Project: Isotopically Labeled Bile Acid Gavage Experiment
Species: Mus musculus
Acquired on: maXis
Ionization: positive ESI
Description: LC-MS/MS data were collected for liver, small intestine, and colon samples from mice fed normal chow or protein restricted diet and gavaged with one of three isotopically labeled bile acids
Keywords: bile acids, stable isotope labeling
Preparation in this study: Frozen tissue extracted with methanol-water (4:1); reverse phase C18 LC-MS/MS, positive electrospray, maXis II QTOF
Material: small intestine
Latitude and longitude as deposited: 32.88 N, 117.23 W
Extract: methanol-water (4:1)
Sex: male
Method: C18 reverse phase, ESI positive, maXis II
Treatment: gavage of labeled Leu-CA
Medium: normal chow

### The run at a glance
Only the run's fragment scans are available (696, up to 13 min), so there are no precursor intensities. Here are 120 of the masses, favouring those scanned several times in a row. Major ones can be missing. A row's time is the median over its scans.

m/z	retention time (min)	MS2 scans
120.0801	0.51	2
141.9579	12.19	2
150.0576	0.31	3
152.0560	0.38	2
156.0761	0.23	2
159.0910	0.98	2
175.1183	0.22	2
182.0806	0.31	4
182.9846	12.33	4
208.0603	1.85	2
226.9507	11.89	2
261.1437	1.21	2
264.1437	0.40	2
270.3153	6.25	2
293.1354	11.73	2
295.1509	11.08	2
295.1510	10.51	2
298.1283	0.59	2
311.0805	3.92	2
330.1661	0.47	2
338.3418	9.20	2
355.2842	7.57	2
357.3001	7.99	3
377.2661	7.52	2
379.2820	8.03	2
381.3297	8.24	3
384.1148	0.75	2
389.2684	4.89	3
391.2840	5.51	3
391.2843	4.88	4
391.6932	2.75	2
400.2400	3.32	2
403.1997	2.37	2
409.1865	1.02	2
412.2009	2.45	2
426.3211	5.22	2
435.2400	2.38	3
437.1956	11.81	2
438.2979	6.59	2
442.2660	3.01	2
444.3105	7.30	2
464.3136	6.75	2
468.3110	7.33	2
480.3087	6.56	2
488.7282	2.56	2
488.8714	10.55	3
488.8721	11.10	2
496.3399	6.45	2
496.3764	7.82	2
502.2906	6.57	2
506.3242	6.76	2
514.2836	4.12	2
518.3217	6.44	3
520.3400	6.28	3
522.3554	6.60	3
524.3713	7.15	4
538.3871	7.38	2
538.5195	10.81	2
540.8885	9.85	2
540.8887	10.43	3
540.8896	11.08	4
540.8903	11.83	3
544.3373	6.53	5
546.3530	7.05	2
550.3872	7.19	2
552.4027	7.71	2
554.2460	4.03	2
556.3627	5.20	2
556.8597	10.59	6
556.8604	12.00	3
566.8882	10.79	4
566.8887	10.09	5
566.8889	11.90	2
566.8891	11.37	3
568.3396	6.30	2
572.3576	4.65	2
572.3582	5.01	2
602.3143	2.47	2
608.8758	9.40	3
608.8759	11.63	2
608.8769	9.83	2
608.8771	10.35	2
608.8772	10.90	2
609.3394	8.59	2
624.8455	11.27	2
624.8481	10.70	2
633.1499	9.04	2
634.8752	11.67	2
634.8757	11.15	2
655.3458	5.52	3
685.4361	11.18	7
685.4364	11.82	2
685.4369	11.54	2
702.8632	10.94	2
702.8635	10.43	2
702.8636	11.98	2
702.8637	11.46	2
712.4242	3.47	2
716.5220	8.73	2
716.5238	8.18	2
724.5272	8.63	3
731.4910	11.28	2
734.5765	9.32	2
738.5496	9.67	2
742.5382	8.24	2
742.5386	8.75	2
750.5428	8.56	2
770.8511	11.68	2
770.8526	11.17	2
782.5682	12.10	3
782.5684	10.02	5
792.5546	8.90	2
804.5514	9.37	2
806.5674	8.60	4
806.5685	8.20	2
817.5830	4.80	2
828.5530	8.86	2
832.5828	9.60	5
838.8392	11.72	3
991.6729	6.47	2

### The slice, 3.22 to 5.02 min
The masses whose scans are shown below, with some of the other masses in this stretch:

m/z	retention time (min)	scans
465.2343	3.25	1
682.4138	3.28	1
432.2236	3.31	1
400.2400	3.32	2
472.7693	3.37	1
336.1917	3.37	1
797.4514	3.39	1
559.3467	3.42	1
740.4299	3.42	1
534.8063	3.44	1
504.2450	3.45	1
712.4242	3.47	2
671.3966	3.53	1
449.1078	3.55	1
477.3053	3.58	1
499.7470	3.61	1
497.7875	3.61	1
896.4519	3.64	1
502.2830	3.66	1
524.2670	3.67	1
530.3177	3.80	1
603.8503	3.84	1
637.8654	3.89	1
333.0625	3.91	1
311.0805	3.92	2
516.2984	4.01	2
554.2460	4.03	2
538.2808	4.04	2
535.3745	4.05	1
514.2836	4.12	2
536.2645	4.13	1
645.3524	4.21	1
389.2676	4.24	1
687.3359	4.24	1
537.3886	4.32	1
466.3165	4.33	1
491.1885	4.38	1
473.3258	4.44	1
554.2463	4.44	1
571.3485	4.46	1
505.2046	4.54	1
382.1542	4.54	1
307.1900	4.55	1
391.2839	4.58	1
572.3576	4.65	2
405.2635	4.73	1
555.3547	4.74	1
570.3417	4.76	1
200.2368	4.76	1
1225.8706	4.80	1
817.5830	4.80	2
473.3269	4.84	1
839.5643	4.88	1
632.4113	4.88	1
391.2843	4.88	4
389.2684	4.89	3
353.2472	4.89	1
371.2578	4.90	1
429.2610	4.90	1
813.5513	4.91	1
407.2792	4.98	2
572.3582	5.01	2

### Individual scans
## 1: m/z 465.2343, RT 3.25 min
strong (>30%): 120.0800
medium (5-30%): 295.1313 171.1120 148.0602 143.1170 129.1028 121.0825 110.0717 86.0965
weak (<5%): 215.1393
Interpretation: Ion C22H33N4O7+, likely [M+H]+ of C22H32N4O7; structure open.
Chance of each structure for C22H32N4O7 [M+H]+: 16% CC(C)CC(NC(=O)CN)C(=O)NC(Cc1ccccc1)C(=O)NC(CCC(=O)O)C(=O)O (in silico); 4% CCC(C)C(NC(=O)CN)C(=O)NC(Cc1ccccc1)C(=O)NC(CCC(=O)O)C(=O)O (in silico); 80% not listed
Peak formulas, by exact mass: 295.1313: C19H19O3+; 171.1120: C8H15N2O2+; 148.0602: C5H10NO4+; 143.1170: C7H15N2O+; 120.0800: C8H10N+; 86.0965: C5H12N+

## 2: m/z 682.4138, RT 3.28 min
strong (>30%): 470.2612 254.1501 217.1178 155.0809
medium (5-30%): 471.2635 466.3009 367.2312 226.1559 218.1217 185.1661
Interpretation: Ion formula probably C32H56N7O9+.
Peak formulas, by exact mass: 470.2612: C23H38N2O8+•; 254.1501: C14H22O4+•; 155.0809: C7H11N2O2+

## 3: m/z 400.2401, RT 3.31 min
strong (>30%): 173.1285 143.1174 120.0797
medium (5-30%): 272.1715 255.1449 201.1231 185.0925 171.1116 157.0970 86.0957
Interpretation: Fragments with one fitting formula: 157.0970 C7H13N2O2+, 143.1174 C7H15N2O+, 120.0797 C8H10N+, 86.0957 C5H12N+. Often a marker: 120.0797 (phenylalanine immonium), 86.0957 (leucine or isoleucine immonium); isomers are possible. No formula scored well. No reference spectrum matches.

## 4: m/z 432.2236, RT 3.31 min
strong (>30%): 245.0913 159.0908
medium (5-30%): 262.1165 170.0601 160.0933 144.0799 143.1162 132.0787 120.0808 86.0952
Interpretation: Ion C21H30N5O5+, likely [M+H]+ of C21H29N5O5; structure open. Class: Polypeptides.
Peak formulas, by exact mass: 262.1165: C13H16N3O3+ (C8H14N2O2 lost); 245.0913: C13H13N2O3+ (C8H17N3O2 lost); 170.0601: C11H8NO+; 159.0908: C10H11N2+; 144.0799: C10H10N+; 120.0808: C8H10N+; 86.0952: C5H12N+

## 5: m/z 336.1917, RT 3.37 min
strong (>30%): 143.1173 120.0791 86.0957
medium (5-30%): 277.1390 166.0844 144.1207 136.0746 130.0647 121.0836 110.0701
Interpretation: Ion C17H26N3O4+, likely [M+H]+ of C17H25N3O4; structure open.
Chance of each structure for C17H25N3O4 [M+H]+: 20% Gly-Leu-Phe, CC(C)CC(NC(=O)CN)C(=O)NC(Cc1ccccc1)C(=O)O; 5% Leu-Gly-Phe, CC(C)CC(N)C(=O)NCC(=O)NC(Cc1ccccc1)C(=O)O; 4% Val-Ala-Phe, CC(NC(=O)C(N)C(C)C)C(=O)NC(Cc1ccccc1)C(=O)O; 71% not listed
Peak formulas, by exact mass: 143.1173: C7H15N2O+ (C10H11NO3 lost); 136.0746: C8H10NO+; 130.0647: C9H8N+; 110.0701: C5H8N3+; 86.0957: C5H12N+

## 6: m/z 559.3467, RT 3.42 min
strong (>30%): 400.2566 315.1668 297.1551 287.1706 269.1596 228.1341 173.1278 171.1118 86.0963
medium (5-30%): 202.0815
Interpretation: Ion C25H47N6O8+, likely [M+H]+ of C25H46N6O8; structure open. Class: Carboxylic acids and derivatives.
Peak formulas, by exact mass: 400.2566: C23H34N3O3+; 315.1668: C15H25NO6+•; 297.1551: C13H21N4O4+; 287.1706: C12H23N4O4+; 269.1596: C12H21N4O3+; 228.1341: C10H18N3O3+; 202.0815: C7H12N3O4+; 173.1278: C8H17N2O2+; 171.1118: C8H15N2O2+; 86.0963: C5H12N+

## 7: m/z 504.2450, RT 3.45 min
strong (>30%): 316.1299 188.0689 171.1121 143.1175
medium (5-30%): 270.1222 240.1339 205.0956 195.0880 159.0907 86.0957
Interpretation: Ion C24H34N5O7+, likely [M+H]+ of C24H33N5O7; structure open. Class: Polypeptides.
Chance of each structure for C24H33N5O7 [M+H]+: 6% CC(C)CC(NC(=O)CN)C(=O)NC(CCC(=O)O)C(=O)NC(Cc1c[nH]c2ccccc12)C(=O)O (in silico); 4% CCC(C)C(NC(=O)CN)C(=O)NC(CCC(=O)O)C(=O)NC(Cc1c[nH]c2ccccc12)C(=O)O (in silico); 90% not listed
Peak formulas, by exact mass: 316.1299: C18H20O5+•; 270.1222: C15H16N3O2+; 240.1339: C11H18N3O3+; 205.0956: C11H13N2O2+; 195.0880: C10H13NO3+•; 188.0689: C11H10NO2+; 171.1121: C8H15N2O2+; 159.0907: C10H11N2+; 143.1175: C7H15N2O+; 86.0957: C5H12N+

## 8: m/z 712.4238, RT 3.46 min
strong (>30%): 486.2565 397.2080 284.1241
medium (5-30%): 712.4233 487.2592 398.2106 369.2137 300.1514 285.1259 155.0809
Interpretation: Ion C33H58N7O10+, likely [M+H]+ of C33H57N7O10; structure open. Class: Carboxylic acids and derivatives.
Peak formulas, by exact mass: 712.4233: precursor; 486.2565: C23H38N2O9+•; 155.0809: C7H11N2O2+

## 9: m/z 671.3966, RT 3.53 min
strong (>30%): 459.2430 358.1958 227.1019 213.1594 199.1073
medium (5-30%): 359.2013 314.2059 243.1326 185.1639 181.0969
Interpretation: Ion C31H55N6O10+, likely [M+H]+ of C31H54N6O10; structure open.
Peak formulas, by exact mass: 459.2430: C20H35N4O8+; 358.1958: C16H28N3O6+; 314.2059: C15H28N3O4+; 243.1326: C11H19N2O4+; 227.1019: C10H15N2O4+; 213.1594: C11H21N2O2+; 199.1073: C9H15N2O3+; 185.1639: C10H21N2O+; 181.0969: C9H13N2O2+

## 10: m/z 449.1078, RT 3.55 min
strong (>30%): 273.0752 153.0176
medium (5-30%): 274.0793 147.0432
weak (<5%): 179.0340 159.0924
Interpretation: The ion is C21H21O11+. Class: Flavonoids.
Peak formulas, by exact mass: 273.0752: C15H13O5+ (C6H8O6 lost); 153.0176: C7H5O4+; 147.0432: C9H7O2+

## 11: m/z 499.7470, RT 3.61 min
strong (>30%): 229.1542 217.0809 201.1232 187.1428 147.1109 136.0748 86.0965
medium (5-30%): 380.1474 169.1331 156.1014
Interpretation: Fragments with one fitting formula: 169.1331 C9H17N2O+, 156.1014 C8H14NO2+, 86.0965 C5H12N+. Often a marker: 86.0965 (leucine or isoleucine immonium); isomers are possible. No formula scored well. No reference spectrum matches.

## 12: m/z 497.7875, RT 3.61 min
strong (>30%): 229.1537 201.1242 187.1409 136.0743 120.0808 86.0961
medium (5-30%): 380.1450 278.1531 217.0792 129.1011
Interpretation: Fragments with one fitting formula: 120.0808 C8H10N+, 86.0961 C5H12N+. Often a marker: 120.0808 (phenylalanine immonium), 86.0961 (leucine or isoleucine immonium); isomers are possible. No formula scored well. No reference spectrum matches.

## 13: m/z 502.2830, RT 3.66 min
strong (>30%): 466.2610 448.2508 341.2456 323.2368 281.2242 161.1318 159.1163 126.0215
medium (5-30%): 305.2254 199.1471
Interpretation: Ion C25H44NO7S+, likely [M+H]+ of C25H43NO7S; structure open. Class: Steroids and steroid derivatives.
Chance of each structure for C25H43NO7S [M+H]+: 21% CC(CC(=O)NCCS(=O)(=O)O)C1CCC2C3C(O)C(O)C4CC(O)CCC4(C)C3CCC12C (in silico); 5% CC12CCC(O)CC1CC(O)C1C2CC(O)C2(C)C(CCCC(=O)NCCS(=O)(=O)O)CCC12; 3% CC(CC(=O)NCCS(=O)(=O)O)C1CCC2C3C(O)CC4CC(O)CCC4(C)C3CC(O)C12C; 71% not listed
Peak formulas, by exact mass: 466.2610: C25H40NO5S+ (2 H2O lost); 448.2508: C25H38NO4S+ (3 H2O lost); 341.2456: C23H33O2+; 323.2368: C23H31O+; 305.2254: C23H29+; 199.1471: C15H19+; 161.1318: C12H17+; 159.1163: C12H15+; 126.0215: C2H8NO3S+

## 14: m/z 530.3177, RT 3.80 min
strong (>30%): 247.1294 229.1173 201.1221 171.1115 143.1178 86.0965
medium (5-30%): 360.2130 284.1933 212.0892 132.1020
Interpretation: Ion C24H44N5O8+, likely [M+H]+ of C24H43N5O8; structure open. Class: Carboxylic acids and derivatives.
Peak formulas, by exact mass: 229.1173: C10H17N2O4+; 212.0892: C8H12N4O3+•; 201.1221: C9H17N2O3+; 171.1115: C8H15N2O2+; 143.1178: C7H15N2O+; 132.1020: C6H14NO2+; 86.0965: C5H12N+

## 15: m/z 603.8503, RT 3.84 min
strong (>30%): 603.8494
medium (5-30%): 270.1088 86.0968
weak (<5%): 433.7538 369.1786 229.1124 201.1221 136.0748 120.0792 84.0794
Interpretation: Fragments with one fitting formula: 86.0968 C5H12N+. Often a marker: 86.0968 (leucine or isoleucine immonium); isomers are possible. No formula scored well. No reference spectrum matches.

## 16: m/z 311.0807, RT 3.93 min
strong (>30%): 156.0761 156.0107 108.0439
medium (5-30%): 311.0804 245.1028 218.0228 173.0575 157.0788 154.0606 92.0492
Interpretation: Likely Sulfadimethoxine, COc1cc(NS(=O)(=O)c2ccc(N)cc2)nc(OC)n1 (C12H14N4O4S, [M+H]+). Class: Benzene and substituted derivatives.
Chance of each structure for C12H14N4O4S [M+H]+: 79% Sulfadimethoxine, COc1cc(NS(=O)(=O)c2ccc(N)cc2)nc(OC)n1; 9% sulphamoprine, COc1cc(OC)nc(NS(=O)(=O)c2ccc(N)cc2)n1; 5% Sulfadoxine, COc1ncnc(NS(=O)(=O)c2ccc(N)cc2)c1OC; 7% not listed
Peak formulas, by exact mass: 311.0804: precursor; 245.1028: C12H13N4O2+ (H2O2S lost); 218.0228: C6H8N3O4S+ (piece *S(=O)(=O)Nc1cc(OC)nc(OC)n1); 156.0761: C6H10N3O2+ (piece *Nc1cc(OC)nc(OC)n1); 156.0107: C6H6NO2S+ (piece *S(=O)(=O)c1ccc(N)cc1); 154.0606: C6H8N3O2+ (piece *Nc1cc(OC)nc(OC)n1); 108.0439: C6H6NO+; 92.0492: C6H6N+ (piece *c1ccc(N)cc1)

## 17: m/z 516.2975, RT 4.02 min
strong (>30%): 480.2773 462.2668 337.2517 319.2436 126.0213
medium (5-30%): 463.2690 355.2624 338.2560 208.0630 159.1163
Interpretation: Level 2: taurohyocholic acid | C26H45NO7S | [M+H]+ | CC(CCC(=O)NCCS(=O)(=O)O)C1CCC2C3C(O)C(O)C4CC(O)CCC4(C)C3CCC12C Regioisomers cannot be ruled out by MS2. Belongs to Lipids and lipid-like molecules > Steroids and steroid derivatives.
Peak formulas, by exact mass: 480.2773: C26H42NO5S+ (2 H2O lost); 462.2668: C26H40NO4S+ (3 H2O lost); 355.2624: C24H35O2+; 337.2517: C24H33O+; 319.2436: C21H35S+ (C5H11NO7 lost); 208.0630: C7H14NO4S+ (piece *C(C)CCC(=O)NCCS(=O)(=O)O); 159.1163: C12H15+; 126.0213: C2H8NO3S+

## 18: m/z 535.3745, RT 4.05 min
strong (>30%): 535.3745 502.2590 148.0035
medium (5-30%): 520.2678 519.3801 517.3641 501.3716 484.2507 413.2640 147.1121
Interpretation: Fragments with one fitting formula: 147.1121 C6H15N2O2+. No formula scored well. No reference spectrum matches.

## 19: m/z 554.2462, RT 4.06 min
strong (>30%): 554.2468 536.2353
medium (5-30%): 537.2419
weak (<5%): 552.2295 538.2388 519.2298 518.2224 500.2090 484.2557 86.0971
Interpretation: Neutral losses: H2O to 536.2353, 2 H2O to 518.2224. Formula candidates: C27H37N3NaO8+, score 0.22. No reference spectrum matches.

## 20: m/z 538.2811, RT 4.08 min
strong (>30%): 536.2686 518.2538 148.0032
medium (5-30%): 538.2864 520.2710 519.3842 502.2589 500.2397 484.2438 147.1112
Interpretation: Elutes with scan 17, and together they fit one molecule, C26H45NO7S, as [M+H]+ there and [M+Na]+ here. So this ion is probably C26H45NNaO7S+.
Chance of each structure for C26H45NO7S [M+Na]+: 5% CC(CCC(=O)NCCS(=O)(=O)O)C1CCC2C3(O)CCC4CC(O)CCC4(C)C3CC(O)C12C; 4% CC(CCC(=O)NCCS(=O)(=O)O)C1CCC2C3CC(O)C4CC(O)CCC4(C)C3CC(O)C12C; 3% taurohyocholic acid, CC(CCC(=O)NCCS(=O)(=O)O)C1CCC2C3C(O)C(O)C4CC(O)CCC4(C)C3CCC12C; 88% not listed

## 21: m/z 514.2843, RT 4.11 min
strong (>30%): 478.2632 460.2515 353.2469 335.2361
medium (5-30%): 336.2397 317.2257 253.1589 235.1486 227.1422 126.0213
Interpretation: Likely 7-oxo-taurodeoxycholate, CC(CCC(=O)NCCS(=O)(=O)O)C1CCC2C3C(=O)CC4CC(O)CCC4(C)C3CC(O)C12C (C26H43NO7S, [M+H]+). Class: Steroids and steroid derivatives.
Chance of each structure for C26H43NO7S [M+H]+: 70% 7-oxo-taurodeoxycholate, CC(CCC(=O)NCCS(=O)(=O)O)C1CCC2C3C(=O)CC4CC(O)CCC4(C)C3CC(O)C12C; 30% not listed
Peak formulas, by exact mass: 460.2515: C26H38NO4S+ (3 H2O lost); 353.2469: C24H33O2+; 335.2361: C24H31O+; 317.2257: C24H29+; 227.1422: C16H19O+; 126.0213: C2H8NO3S+

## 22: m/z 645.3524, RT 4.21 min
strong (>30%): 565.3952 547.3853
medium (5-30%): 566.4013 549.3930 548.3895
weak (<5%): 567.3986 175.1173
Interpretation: Ion C30H53N4O9S+, likely [M+H]+ of C30H52N4O9S; structure open.
Chance of each structure for C30H52N4O9S [M+H]+: 7% CC(CCC(=O)NC(CCCN=C(N)N)C(=O)O)C1CCC2C3C(O)CC4CC(OS(=O)(=O)O)CCC4(C)C3CC(O)C12C (in silico); 4% CC(CCC(=O)NC(CCCN=C(N)N)C(=O)O)C1CCC2C3C(OS(=O)(=O)O)CC4CC(O)CCC4(C)C3CC(O)C12C (in silico); 89% not listed
Peak formulas, by exact mass: 565.3952: C30H53N4O6+ (SO3 lost); 547.3853: C30H51N4O5+ (H2O4S lost)

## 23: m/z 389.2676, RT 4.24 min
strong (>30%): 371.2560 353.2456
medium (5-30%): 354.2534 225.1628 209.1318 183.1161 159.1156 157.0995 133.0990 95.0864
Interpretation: The ion is C24H37O4+. Class: Steroids and steroid derivatives.
Peak formulas, by exact mass: 371.2560: C24H35O3+ (H2O lost); 354.2534: C24H34O2+•; 353.2456: C24H33O2+ (2 H2O lost); 225.1628: C17H21+ (C7H16O4 lost); 209.1318: C16H17+; 183.1161: C14H15+; 159.1156: C12H15+; 157.0995: C12H13+

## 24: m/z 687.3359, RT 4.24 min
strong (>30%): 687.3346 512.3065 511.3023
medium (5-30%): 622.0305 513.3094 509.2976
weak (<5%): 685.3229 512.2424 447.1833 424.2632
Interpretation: Ion formula probably C35H52NaO12+.

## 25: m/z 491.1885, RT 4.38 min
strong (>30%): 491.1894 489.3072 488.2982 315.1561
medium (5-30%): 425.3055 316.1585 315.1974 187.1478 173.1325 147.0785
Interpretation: The ion is C23H32NaO10+.

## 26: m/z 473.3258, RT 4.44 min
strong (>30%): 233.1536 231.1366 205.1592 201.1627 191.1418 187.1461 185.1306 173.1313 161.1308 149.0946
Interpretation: Ion C29H45O5+, likely [M+H]+ of C29H44O5; structure open.
Peak formulas, by exact mass: 233.1536: C15H21O2+; 231.1366: C15H19O2+; 201.1627: C15H21+; 191.1418: C13H19O+; 173.1313: C13H17+; 161.1308: C12H17+; 149.0946: C10H13O+

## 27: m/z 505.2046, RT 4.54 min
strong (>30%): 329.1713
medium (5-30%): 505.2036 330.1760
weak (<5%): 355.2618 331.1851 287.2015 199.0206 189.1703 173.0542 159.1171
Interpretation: Ion C24H34NaO10+, likely [M+Na]+ of C24H34O10; structure open.
Peak formulas, by exact mass: 505.2036: precursor; 329.1713: C18H26NaO4+ (C6H8O6 lost); 199.0206: C6H8NaO6+; 159.1171: C12H15+

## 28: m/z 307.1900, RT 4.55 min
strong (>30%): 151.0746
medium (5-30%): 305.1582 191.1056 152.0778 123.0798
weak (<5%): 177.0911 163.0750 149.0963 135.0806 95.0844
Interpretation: Tentatively 5'-Carboxy-gamma-chromanol, Cc1c(O)cc2c(c1C)OC(C)(CCCC(C)C(=O)O)CC2 (C18H26O4, [M+H]+).
Chance of each structure for C18H26O4 [M+H]+: 58% 5'-Carboxy-gamma-chromanol, Cc1c(O)cc2c(c1C)OC(C)(CCCC(C)C(=O)O)CC2; 3% Cc1cc(O)c(C)c2c1OC(C)(CCCC(C)C(=O)O)CC2 (in silico); 39% not listed
Peak formulas, by exact mass: 191.1056: C12H15O2+ (C6H12O2 lost); 177.0911: C11H13O2+ (C7H14O2 lost); 151.0746: C9H11O2+ (C9H16O2 lost); 123.0798: C8H11O+ (C10H16O3 lost); 95.0844: C7H11+

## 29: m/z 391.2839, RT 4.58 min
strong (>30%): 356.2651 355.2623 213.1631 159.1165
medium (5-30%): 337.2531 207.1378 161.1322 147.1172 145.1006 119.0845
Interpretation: [M+H-H2O]+, C24H40O5, CC(CCC(=O)O)C1CCC2C3C(O)CC4CC(O)CCC4(C)C3CC(O)C12C, cholic acid [level 2] The spectrum does not separate it from Muricholic acid (CC(CCC(=O)O)C1CCC2C3C(O)C(O)C4CC(O)CCC4(C)C3CCC12C).
Peak formulas, by exact mass: 355.2623: C24H35O2+ (2 H2O lost); 213.1631: C16H21+ (C8H18O4 lost); 207.1378: C13H19O2+ (C11H20O2 lost); 161.1322: C12H17+; 159.1165: C12H15+; 147.1172: C11H15+; 145.1006: C11H13+; 119.0845: C9H11+

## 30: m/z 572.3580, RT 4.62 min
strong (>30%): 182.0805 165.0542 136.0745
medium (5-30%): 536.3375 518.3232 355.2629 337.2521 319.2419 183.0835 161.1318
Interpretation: Tyr-CA, CC(CCC(=O)NC(Cc1ccc(O)cc1)C(=O)O)C1CCC2C3C(O)CC4CC(O)CCC4(C)C3CC(O)C12C or a close isomer (C33H49NO7, [M+H]+). Class: Steroids and steroid derivatives.
Chance of each structure for C33H49NO7 [M+H]+: 41% Tyr-CA, CC(CCC(=O)NC(Cc1ccc(O)cc1)C(=O)O)C1CCC2C3C(O)CC4CC(O)CCC4(C)C3CC(O)C12C; 3% CC(CCC(=O)NC(Cc1ccc(O)cc1)C(=O)O)C1C(O)CC2C3C(O)CC4CC(O)CCC4(C)C3CCC21C (in silico); 56% not listed
Peak formulas, by exact mass: 518.3232: C33H44NO4+ (3 H2O lost); 355.2629: C24H35O2+; 337.2521: C24H33O+; 319.2419: C24H31+; 182.0805: C9H12NO3+; 165.0542: C9H9O3+; 161.1318: C12H17+; 136.0745: C8H10NO+

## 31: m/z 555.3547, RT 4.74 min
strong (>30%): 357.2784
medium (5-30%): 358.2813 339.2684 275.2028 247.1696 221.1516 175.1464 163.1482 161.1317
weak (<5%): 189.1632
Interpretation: Ion C30H51O9+, likely [M+H]+ of C30H50O9; structure open. Class: Steroids and steroid derivatives.
Chance of each structure for C30H50O9 [M+H]+: 15% CC(CCC(=O)O)C1CCC2C3CC(OC4OC(CO)C(O)C(O)C4O)C4CC(O)CCC4(C)C3CCC12C; 9% CC(CCC(=O)O)C1CCC2C3CCC4CC(OC5OC(CO)C(O)C(O)C5O)CCC4(C)C3CC(O)C12C; 6% chenodeoxycholic acid-3-O-glucoside, CC(CCC(=O)O)C1CCC2C3C(O)CC4CC(OC5OC(CO)C(O)C(O)C5O)CCC4(C)C3CCC12C; 70% not listed
Peak formulas, by exact mass: 357.2784: C24H37O2+ (C6H14O7 lost); 189.1632: C14H21+; 163.1482: C12H19+; 161.1317: C12H17+

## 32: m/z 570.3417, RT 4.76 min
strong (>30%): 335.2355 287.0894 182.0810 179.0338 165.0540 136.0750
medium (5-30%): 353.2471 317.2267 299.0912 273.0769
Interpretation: Ion C33H48NO7+, likely [M+H]+ of C33H47NO7; structure open. Class: Steroids and steroid derivatives.
Chance of each structure for C33H47NO7 [M+H]+: 14% CC(CCC(=O)NC(Cc1ccc(O)cc1)C(=O)O)C1CCC2C3C(=O)C(O)C4CC(O)CCC4(C)C3CCC12C (in silico); 86% not listed
Peak formulas, by exact mass: 353.2471: C24H33O2+; 335.2355: C24H31O+; 299.0912: C17H15O5+; 287.0894: C16H15O5+; 273.0769: C18H11NO2+•; 182.0810: C9H12NO3+; 179.0338: C9H7O4+; 165.0540: C9H9O3+; 136.0750: C8H10NO+

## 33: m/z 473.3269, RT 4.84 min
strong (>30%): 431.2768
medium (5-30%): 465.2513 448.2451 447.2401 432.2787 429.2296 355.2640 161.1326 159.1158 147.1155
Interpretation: Neutral losses: C3H6 to 431.2768. Fragments with one fitting formula: 159.1158 C12H15+, 147.1155 C11H15+. No formula scored well. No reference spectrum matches.

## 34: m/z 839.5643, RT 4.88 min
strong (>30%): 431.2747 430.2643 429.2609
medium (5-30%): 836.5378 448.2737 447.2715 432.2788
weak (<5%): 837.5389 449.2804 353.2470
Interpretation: The ion is C48H80NaO10+. Class: Steroids and steroid derivatives.
Peak formulas, by exact mass: 431.2747: C24H40NaO5+; 430.2643: C33H34+•

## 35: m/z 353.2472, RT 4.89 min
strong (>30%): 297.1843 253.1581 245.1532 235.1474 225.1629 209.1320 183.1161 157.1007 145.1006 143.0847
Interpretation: The ion is C24H33O2+. Class: Steroids and steroid derivatives. May be an in-source fragment.
Peak formulas, by exact mass: 297.1843: C20H25O2+ (C4H8 lost); 253.1581: C18H21O+ (C6H12O lost); 245.1532: C16H21O2+ (C8H12 lost); 235.1474: C18H19+ (C6H14O2 lost); 225.1629: C17H21+ (C7H12O2 lost); 209.1320: C16H17+ (C8H16O2 lost); 183.1161: C14H15+ (C10H18O2 lost); 157.1007: C12H13+ (C12H20O2 lost); 145.1006: C11H13+; 143.0847: C11H11+

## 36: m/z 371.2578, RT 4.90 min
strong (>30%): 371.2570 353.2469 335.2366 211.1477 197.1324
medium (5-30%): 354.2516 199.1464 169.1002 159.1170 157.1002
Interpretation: The ion is C24H35O3+. Class: Steroids and steroid derivatives. May be an in-source fragment.
Peak formulas, by exact mass: 371.2570: precursor; 353.2469: C24H33O2+ (H2O lost); 335.2366: C24H31O+ (2 H2O lost); 211.1477: C16H19+ (C8H16O3 lost); 199.1464: C15H19+ (C9H16O3 lost); 197.1324: C15H17+ (C9H18O3 lost); 169.1002: C13H13+; 159.1170: C12H15+; 157.1002: C12H13+

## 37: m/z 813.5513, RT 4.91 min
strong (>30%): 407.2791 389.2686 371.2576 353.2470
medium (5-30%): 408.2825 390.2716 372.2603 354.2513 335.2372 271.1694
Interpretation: The ion is C48H77O10+.
Peak formulas, by exact mass: 407.2791: C24H39O5+; 389.2686: C24H37O4+; 371.2576: C24H35O3+; 353.2470: C24H33O2+

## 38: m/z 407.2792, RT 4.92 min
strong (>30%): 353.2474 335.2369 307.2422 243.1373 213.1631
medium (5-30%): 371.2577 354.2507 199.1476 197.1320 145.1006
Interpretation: C24H38O5, seen as [M+H]+. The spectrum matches 3-alpha-7-beta-12-keto, CC(CCC(=O)O)C1CCC2C3C(O)CC4CC(O)CCC4(C)C3CC(=O)C12C (MSI level 2). Regioisomers cannot be ruled out by MS2. Class: Lipids and lipid-like molecules > Steroids and steroid derivatives.
Peak formulas, by exact mass: 371.2577: C24H35O3+ (2 H2O lost); 353.2474: C24H33O2+ (3 H2O lost); 335.2369: C24H31O+; 213.1631: C16H21+ (C8H18O5 lost); 199.1476: C15H19+; 197.1320: C15H17+; 145.1006: C11H13+

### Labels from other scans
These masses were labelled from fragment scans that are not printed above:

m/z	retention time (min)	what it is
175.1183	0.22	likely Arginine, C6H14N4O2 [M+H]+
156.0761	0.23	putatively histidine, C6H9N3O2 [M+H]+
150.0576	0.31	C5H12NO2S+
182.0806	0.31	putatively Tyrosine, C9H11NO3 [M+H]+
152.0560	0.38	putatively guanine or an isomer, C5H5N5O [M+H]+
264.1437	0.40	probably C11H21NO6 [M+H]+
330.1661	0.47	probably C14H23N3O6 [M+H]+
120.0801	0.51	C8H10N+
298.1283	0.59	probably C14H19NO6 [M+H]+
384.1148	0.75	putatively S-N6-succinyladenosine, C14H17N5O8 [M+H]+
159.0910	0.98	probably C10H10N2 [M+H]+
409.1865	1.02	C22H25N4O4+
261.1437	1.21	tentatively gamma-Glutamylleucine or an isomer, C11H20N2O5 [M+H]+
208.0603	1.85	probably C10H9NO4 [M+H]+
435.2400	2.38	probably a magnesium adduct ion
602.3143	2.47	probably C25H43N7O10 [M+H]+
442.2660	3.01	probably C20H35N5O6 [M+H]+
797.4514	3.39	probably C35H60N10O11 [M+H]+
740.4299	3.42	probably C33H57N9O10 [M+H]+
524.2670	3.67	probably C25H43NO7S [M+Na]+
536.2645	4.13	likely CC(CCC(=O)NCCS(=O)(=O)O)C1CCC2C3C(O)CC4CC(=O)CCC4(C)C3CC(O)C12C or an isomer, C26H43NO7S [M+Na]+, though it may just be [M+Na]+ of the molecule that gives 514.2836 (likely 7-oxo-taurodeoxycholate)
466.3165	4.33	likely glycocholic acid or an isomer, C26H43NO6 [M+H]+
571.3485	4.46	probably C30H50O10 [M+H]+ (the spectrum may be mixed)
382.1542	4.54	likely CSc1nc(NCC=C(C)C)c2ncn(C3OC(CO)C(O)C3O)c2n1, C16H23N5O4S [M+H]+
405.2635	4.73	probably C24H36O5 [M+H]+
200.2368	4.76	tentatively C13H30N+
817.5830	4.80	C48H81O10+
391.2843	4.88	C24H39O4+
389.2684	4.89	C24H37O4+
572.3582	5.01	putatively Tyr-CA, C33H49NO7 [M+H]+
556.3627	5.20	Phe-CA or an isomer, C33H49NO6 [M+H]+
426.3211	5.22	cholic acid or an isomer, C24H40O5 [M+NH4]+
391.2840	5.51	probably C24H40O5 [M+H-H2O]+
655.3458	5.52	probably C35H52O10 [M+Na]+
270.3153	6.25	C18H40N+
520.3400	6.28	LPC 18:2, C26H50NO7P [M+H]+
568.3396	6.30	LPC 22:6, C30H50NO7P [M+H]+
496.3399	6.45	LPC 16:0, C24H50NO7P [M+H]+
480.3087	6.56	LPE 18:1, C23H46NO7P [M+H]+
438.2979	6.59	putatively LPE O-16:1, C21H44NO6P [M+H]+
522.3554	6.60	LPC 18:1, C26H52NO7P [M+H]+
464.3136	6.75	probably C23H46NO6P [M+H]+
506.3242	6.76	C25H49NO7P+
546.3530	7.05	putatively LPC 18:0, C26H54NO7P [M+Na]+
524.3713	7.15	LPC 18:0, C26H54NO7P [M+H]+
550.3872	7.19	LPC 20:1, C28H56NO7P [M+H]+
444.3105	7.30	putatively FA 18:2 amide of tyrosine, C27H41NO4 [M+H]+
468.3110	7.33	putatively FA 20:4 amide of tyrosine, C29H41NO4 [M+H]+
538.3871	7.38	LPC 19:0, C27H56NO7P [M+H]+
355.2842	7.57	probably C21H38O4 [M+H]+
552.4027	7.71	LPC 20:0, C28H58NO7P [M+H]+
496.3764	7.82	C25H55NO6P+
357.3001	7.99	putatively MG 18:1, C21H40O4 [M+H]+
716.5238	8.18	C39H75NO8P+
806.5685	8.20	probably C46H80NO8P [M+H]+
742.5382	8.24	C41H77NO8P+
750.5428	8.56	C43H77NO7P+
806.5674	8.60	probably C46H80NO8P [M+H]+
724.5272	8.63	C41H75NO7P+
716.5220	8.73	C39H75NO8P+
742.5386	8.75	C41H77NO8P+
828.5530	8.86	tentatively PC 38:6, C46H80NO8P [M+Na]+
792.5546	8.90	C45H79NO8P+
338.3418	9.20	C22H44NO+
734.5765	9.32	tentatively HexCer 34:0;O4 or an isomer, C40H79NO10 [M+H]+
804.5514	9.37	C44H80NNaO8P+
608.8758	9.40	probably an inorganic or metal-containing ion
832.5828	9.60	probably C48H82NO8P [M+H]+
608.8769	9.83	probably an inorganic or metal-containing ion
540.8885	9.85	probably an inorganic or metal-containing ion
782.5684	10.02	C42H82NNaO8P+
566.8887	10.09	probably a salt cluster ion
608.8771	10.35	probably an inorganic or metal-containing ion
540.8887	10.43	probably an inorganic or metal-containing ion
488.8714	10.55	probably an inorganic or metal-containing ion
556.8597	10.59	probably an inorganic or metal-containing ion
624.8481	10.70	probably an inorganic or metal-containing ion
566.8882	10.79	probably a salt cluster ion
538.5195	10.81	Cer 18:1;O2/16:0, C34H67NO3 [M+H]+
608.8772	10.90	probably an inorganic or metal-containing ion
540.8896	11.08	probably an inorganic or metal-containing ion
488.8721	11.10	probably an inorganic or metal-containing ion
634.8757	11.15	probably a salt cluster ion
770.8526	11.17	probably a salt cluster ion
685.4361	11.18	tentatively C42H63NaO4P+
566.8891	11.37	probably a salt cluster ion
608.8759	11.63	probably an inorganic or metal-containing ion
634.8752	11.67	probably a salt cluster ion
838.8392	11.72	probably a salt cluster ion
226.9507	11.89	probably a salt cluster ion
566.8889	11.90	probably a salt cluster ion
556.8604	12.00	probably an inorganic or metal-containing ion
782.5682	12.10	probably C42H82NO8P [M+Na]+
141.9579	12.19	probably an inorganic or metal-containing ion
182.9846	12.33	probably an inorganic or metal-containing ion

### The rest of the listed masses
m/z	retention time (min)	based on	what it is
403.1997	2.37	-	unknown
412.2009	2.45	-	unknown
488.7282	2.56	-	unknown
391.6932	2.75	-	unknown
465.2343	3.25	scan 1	probably C22H32N4O7 [M+H]+
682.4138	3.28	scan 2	tentatively C32H56N7O9+
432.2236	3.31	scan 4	probably C21H29N5O5 [M+H]+
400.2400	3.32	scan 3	unknown
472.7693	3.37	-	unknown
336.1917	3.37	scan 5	probably C17H25N3O4 [M+H]+
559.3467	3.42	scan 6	probably C25H46N6O8 [M+H]+
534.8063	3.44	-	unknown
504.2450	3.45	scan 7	probably C24H33N5O7 [M+H]+
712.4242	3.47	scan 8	probably C33H57N7O10 [M+H]+
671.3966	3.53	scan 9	probably C31H54N6O10 [M+H]+
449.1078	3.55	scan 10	C21H21O11+
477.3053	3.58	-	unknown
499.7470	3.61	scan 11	unknown
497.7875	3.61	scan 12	unknown
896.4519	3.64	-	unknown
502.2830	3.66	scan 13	probably C25H43NO7S [M+H]+
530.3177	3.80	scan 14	probably C24H43N5O8 [M+H]+
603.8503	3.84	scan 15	unknown
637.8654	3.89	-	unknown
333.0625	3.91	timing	probably [M+Na]+ of the molecule that gives 311.0805 (likely Sulfadimethoxine), often an added standard
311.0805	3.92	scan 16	likely Sulfadimethoxine, C12H14N4O4S [M+H]+, often an added standard
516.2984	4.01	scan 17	putatively taurohyocholic acid, C26H45NO7S [M+H]+
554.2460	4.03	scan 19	unknown
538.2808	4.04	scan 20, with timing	probably [M+Na]+ of the molecule that gives 516.2984 (putatively taurohyocholic acid)
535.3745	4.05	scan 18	unknown
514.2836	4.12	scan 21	likely 7-oxo-taurodeoxycholate, C26H43NO7S [M+H]+
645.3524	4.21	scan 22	probably C30H52N4O9S [M+H]+
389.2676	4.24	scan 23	C24H37O4+
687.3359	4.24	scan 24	tentatively C35H52NaO12+
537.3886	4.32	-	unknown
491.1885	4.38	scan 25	probably C23H32NaO10+
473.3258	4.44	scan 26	probably C29H44O5 [M+H]+
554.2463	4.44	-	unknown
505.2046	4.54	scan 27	probably C24H34O10 [M+Na]+
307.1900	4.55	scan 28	tentatively 5'-Carboxy-gamma-chromanol, C18H26O4 [M+H]+
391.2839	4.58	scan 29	putatively cholic acid or an isomer, C24H40O5 [M+H-H2O]+
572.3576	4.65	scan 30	Tyr-CA or an isomer, C33H49NO7 [M+H]+
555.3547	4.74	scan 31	probably C30H50O9 [M+H]+
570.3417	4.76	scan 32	probably C33H47NO7 [M+H]+
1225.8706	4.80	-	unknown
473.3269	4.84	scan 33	unknown
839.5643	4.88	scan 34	C48H80NaO10+
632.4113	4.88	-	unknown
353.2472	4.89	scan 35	C24H33O2+
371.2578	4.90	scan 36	C24H35O3+
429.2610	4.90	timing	probably [M+Na]+ of the molecule that gives 407.2792 (putatively 3-alpha-7-beta-12-keto)
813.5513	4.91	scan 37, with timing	probably [2M+H]+ of the molecule that gives 407.2792 (putatively 3-alpha-7-beta-12-keto)
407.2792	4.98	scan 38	putatively 3-alpha-7-beta-12-keto, C24H38O5 [M+H]+
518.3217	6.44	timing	probably [M+Na]+ of the molecule that gives 496.3399 (LPC 16:0)
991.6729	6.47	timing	probably [2M+H]+ of the molecule that gives 496.3399 (LPC 16:0)
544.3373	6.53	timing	probably [M+Na]+ of the molecule that gives 522.3554 (LPC 18:1)
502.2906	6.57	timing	probably [M+Na]+ of the molecule that gives 480.3087 (LPE 18:1)
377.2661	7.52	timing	probably [M+Na]+ of the molecule that gives 355.2842 (C21H38O4)
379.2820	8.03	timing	probably [M+Na]+ of the molecule that gives 357.3001 (putatively MG 18:1)
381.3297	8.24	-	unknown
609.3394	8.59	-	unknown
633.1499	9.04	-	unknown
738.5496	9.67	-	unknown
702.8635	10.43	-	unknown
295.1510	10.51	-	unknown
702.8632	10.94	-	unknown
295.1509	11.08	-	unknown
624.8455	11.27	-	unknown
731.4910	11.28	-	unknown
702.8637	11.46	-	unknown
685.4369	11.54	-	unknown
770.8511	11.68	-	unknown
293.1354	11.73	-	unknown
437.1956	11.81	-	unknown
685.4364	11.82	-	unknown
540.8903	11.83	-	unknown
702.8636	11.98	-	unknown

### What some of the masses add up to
- At 3.92 min, 2 masses probably come from one molecule, likely Sulfadimethoxine (C12H14N4O4S), often an added standard: 311.0805 [M+H]+ and 333.0625 [M+Na]+.
- At 4.01 min, 2 masses probably come from one molecule, putatively taurohyocholic acid (C26H45NO7S): 516.2984 [M+H]+ and 538.2808 [M+Na]+.
- At 4.98 min, 3 masses probably come from one molecule, putatively 3-alpha-7-beta-12-keto (C24H38O5): 407.2792 [M+H]+, 429.2610 [M+Na]+ and 813.5513 [2M+H]+.
- At 6.45 min, 3 masses probably come from one molecule, LPC 16:0 (C24H50NO7P): 496.3399 [M+H]+, 518.3217 [M+Na]+ and 991.6729 [2M+H]+.
- At 6.56 min, 2 masses probably come from one molecule, LPE 18:1 (C23H46NO7P): 480.3087 [M+H]+ and 502.2906 [M+Na]+.
- At 6.60 min, 2 masses probably come from one molecule, LPC 18:1 (C26H52NO7P): 522.3554 [M+H]+ and 544.3373 [M+Na]+.
- At 7.57 min, 2 masses probably come from one molecule, C21H38O4: 355.2842 [M+H]+ and 377.2661 [M+Na]+.
- At 7.99 min, 2 masses probably come from one molecule, putatively MG 18:1 (C21H40O4): 357.3001 [M+H]+ and 379.2820 [M+Na]+.